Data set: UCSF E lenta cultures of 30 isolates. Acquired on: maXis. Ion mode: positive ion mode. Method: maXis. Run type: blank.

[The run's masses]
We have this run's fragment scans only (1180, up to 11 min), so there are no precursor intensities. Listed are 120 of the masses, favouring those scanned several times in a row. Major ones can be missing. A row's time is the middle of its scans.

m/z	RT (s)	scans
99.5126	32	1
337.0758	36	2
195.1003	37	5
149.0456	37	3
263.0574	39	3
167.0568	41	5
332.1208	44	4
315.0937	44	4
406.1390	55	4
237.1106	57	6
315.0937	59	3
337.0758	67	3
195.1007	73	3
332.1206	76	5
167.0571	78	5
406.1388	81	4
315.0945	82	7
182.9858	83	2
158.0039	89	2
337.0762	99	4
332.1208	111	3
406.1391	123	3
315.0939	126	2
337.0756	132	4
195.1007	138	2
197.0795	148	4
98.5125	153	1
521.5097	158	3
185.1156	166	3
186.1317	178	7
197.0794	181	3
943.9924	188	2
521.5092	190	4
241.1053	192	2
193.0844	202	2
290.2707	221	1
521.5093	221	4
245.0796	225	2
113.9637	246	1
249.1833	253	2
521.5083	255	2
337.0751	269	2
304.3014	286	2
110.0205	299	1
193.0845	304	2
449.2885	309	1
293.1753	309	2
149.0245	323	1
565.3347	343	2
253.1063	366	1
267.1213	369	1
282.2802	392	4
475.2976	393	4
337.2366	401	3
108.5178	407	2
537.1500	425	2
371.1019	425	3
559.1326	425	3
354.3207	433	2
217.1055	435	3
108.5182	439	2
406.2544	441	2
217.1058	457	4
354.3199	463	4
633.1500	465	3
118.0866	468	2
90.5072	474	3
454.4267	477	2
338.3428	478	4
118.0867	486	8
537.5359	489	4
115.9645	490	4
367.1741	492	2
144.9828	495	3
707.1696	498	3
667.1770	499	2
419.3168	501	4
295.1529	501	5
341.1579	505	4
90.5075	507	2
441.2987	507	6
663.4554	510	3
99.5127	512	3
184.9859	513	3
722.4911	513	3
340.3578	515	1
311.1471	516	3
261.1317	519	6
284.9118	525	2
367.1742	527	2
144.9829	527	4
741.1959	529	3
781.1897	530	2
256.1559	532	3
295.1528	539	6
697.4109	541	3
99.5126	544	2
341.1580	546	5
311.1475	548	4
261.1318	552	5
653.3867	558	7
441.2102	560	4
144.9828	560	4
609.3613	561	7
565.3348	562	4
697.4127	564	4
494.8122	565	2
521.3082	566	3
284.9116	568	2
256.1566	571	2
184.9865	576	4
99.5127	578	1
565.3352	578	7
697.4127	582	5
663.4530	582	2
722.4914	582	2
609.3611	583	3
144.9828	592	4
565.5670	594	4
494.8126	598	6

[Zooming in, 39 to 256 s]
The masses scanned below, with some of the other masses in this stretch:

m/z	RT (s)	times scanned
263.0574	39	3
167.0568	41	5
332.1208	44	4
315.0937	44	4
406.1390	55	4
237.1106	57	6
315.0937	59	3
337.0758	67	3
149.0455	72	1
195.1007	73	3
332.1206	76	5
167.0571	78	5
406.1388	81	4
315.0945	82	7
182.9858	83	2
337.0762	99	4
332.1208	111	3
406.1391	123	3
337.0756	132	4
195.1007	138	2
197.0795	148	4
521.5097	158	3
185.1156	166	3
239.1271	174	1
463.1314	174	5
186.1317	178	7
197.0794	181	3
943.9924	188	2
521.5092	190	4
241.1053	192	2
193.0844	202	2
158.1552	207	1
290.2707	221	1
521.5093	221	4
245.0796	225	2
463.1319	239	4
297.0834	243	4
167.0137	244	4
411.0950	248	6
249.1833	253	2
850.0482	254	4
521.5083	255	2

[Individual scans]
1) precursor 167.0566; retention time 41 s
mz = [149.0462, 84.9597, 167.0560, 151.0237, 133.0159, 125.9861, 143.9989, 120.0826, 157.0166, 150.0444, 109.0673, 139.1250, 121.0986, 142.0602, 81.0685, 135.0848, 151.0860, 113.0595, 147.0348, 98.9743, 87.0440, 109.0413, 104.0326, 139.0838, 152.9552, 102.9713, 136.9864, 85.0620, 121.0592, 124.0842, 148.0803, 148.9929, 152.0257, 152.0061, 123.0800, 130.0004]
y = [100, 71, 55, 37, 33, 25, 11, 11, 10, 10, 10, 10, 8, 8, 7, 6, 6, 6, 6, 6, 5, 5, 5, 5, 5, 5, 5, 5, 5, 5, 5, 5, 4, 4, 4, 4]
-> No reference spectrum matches. Formula: undetermined. Losses from the precursor: H2O to 149.0462. Low-mass fragments fit 87.0440 C4H7O2+.

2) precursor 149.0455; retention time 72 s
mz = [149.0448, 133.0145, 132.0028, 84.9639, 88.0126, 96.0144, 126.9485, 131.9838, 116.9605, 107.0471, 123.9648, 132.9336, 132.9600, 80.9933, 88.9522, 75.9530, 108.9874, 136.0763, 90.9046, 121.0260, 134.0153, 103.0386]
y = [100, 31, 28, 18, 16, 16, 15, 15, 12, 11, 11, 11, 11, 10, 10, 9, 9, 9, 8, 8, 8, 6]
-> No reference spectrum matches. Formula: undetermined. Low-mass fragments fit 103.0386 C4H7O3+.

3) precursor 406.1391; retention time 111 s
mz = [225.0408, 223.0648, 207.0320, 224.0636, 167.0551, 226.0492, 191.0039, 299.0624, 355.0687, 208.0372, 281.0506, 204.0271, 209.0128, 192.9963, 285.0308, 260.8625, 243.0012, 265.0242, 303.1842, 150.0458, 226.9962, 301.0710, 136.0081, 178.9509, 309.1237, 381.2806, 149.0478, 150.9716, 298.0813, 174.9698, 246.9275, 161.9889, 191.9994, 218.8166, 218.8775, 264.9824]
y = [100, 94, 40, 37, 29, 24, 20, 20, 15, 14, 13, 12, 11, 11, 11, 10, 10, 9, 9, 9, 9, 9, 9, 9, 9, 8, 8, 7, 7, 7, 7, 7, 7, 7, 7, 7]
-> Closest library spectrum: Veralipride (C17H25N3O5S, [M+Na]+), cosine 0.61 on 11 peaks; too weak to name it. Formula: undetermined.

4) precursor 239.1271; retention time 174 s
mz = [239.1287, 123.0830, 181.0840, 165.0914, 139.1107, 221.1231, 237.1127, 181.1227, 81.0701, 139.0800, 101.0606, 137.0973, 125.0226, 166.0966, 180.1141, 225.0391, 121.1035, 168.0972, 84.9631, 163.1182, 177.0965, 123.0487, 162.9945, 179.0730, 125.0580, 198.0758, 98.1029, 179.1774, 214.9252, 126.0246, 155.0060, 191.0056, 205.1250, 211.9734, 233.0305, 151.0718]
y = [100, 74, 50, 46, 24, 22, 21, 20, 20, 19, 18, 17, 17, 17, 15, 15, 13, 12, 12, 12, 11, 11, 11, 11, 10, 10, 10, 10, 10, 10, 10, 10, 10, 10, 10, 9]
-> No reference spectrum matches. Formula: undetermined. Low-mass fragments fit 137.0973 C9H13O+, 101.0606 C5H9O2+, 81.0701 C6H9+.

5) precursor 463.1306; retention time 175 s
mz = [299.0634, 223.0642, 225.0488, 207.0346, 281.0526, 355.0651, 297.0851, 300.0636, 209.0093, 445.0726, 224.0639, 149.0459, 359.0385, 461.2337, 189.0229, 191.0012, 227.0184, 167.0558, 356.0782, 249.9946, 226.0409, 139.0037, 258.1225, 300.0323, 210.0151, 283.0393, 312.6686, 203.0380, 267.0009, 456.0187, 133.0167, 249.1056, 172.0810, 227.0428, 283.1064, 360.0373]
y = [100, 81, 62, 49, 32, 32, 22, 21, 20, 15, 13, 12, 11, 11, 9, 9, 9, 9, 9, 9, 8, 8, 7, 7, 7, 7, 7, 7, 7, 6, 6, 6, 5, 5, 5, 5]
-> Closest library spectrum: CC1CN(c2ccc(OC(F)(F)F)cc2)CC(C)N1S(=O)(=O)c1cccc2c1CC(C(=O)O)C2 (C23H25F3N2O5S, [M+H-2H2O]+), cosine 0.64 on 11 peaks; too weak to name it. Formula: undetermined.

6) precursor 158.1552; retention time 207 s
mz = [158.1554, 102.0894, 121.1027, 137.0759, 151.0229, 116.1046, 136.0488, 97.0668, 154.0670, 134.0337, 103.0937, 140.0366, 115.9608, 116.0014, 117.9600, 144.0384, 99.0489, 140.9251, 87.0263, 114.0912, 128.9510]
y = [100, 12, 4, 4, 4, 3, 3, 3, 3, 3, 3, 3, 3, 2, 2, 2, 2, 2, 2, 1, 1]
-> Ion formula probably C9H20NO+. This scan alone may not settle the call.

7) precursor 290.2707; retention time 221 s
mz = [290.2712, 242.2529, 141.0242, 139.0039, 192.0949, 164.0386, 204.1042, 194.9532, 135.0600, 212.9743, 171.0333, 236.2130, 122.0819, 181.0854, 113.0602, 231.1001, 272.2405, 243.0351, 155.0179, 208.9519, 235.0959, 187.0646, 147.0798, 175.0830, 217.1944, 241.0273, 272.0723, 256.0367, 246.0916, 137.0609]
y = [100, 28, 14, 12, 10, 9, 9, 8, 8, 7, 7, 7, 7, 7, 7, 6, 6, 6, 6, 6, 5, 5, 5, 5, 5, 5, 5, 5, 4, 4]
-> Ion formula probably C16H36NO3+. This scan alone may not settle the call.

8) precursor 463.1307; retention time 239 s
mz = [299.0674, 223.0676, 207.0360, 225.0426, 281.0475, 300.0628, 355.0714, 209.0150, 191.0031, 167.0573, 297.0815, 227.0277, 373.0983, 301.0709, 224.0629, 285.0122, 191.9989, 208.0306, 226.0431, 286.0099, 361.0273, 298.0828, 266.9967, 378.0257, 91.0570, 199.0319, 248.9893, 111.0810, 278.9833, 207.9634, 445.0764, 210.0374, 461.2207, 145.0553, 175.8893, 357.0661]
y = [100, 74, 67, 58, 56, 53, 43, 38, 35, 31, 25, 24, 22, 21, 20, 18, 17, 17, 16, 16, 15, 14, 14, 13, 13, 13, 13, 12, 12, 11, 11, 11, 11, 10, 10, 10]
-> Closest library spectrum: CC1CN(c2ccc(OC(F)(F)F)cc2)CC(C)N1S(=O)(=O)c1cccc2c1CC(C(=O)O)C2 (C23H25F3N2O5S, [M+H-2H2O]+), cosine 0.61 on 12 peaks; too weak to name it. Formula: undetermined. Low-mass fragments fit 111.0810 C7H11O+.

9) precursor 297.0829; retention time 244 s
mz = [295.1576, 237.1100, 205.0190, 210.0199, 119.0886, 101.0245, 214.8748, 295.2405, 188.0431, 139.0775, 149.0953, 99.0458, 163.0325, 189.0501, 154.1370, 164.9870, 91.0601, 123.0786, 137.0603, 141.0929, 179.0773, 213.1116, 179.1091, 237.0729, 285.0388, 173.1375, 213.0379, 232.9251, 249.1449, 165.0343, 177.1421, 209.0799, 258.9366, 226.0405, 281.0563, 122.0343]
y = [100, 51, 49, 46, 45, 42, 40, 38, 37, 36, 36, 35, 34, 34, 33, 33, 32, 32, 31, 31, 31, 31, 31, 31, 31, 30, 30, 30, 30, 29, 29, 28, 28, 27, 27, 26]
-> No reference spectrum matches. Formula: undetermined. Low-mass fragments fit 122.0343 C5H4N3O+, 101.0245 C4H5O3+.

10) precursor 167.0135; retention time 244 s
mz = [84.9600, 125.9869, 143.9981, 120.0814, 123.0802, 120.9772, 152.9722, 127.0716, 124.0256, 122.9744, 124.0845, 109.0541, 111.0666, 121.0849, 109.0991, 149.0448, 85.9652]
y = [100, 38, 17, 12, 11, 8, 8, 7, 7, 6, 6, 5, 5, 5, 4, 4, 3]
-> Probably not a sample metabolite as such: calcium adduct ion, CaC5H7N2O2+. Confidence 0.86.

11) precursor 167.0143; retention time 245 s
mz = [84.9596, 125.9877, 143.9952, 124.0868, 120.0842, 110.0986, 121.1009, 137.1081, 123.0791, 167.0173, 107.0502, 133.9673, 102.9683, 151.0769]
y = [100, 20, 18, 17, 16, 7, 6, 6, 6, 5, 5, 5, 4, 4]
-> Probably not a sample metabolite as such: calcium adduct ion, CaC5H7N2O2+. This scan alone may not settle the call. Confidence 0.84.

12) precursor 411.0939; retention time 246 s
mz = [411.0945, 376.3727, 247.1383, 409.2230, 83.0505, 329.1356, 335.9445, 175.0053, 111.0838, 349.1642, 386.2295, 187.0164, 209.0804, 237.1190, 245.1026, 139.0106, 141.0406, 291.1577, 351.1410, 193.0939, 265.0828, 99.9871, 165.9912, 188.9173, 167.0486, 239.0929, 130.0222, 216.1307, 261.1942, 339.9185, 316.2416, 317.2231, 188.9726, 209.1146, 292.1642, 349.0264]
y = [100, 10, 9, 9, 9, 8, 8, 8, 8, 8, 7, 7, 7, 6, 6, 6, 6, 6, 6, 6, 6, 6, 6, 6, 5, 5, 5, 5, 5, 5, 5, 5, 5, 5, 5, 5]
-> Ion formula probably C20H15F3N2NaO3+. Another ion of the same compound would help confirm this.

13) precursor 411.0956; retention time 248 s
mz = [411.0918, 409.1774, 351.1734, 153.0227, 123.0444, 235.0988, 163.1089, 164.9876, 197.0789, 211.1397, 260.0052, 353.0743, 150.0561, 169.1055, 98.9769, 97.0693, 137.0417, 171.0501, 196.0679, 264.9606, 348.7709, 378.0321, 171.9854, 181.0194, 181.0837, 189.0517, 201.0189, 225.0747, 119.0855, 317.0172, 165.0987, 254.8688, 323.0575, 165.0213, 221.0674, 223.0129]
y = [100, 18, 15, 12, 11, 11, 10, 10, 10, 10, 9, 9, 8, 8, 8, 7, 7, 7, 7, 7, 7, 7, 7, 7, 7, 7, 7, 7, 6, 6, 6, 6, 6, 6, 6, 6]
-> Ion formula probably C20H15F3N2NaO3+. Another ion of the same compound would help confirm this.

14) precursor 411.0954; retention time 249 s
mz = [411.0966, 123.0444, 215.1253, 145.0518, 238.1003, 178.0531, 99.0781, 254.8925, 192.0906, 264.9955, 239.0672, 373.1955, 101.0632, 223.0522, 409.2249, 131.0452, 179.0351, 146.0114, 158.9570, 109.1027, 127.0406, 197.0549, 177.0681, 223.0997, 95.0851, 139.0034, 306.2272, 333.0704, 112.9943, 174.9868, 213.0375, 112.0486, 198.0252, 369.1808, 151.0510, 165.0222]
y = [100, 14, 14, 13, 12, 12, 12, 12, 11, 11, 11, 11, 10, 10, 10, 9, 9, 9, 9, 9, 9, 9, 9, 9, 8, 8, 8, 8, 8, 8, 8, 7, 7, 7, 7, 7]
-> Ion formula probably C20H15F3N2NaO3+. Another ion of the same compound would help confirm this. Confidence 0.58.
Peak formulas, by exact mass:
- 95.0851: C7H11+
- 123.0444: C7H7O2+
- 131.0452: C4H7N2O3+
- 238.1003: C14H14FNNa+
- 411.0966: C20H15F3N2NaO3+ precursor

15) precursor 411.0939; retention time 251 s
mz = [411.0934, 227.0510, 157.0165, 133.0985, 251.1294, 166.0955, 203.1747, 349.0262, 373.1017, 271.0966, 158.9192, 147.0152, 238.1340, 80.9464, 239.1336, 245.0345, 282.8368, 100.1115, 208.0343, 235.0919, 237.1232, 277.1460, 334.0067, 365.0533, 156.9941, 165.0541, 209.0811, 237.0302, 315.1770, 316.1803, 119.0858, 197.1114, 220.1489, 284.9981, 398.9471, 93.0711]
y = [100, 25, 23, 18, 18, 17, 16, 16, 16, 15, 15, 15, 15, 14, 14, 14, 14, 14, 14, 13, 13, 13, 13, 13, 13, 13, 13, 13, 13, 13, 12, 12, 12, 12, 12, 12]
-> Ion formula probably C20H15F3N2NaO3+. Another ion of the same compound would help confirm this.

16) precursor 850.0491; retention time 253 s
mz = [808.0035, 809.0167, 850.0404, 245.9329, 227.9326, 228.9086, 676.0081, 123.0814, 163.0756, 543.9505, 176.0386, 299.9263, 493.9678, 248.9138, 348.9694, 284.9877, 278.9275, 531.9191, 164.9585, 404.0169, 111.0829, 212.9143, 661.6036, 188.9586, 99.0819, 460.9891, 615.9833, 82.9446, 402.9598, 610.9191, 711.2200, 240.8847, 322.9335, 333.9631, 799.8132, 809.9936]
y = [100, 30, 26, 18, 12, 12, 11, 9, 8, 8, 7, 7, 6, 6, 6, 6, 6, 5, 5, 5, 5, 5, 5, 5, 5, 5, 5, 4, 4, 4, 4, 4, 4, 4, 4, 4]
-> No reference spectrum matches. Formula: undetermined. Losses from the precursor: C3H6 to 808.0035. Low-mass fragments fit 123.0814 C8H11O+.

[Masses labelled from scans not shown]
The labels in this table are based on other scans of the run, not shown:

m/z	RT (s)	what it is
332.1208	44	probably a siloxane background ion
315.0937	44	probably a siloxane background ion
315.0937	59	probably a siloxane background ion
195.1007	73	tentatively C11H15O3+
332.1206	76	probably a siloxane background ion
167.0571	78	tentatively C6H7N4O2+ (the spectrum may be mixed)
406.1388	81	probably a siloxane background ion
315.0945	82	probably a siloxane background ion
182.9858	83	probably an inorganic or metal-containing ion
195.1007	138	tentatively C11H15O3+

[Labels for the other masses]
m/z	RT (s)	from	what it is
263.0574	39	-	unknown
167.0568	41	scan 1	unknown
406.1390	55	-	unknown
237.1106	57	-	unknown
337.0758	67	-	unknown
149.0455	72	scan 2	unknown
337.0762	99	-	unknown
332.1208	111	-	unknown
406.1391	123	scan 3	unknown
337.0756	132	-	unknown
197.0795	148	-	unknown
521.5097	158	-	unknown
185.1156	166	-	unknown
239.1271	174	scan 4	unknown
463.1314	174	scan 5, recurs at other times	unknown (perhaps background, or a peak's tail)
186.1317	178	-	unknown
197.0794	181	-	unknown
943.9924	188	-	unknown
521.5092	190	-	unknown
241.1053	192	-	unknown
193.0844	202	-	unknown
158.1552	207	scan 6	tentatively C9H20NO+
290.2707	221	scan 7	tentatively C16H36NO3+
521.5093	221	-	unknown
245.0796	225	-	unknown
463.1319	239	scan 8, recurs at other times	unknown (perhaps background, or a peak's tail)
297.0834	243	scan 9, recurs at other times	unknown (perhaps background, or a peak's tail)
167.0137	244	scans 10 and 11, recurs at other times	probably a calcium adduct ion (perhaps background, or a peak's tail)
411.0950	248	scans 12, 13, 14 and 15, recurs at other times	tentatively C20H15F3N2NaO3+ (perhaps background, or a peak's tail)
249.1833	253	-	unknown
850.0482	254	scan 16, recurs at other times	unknown (perhaps background, or a peak's tail)
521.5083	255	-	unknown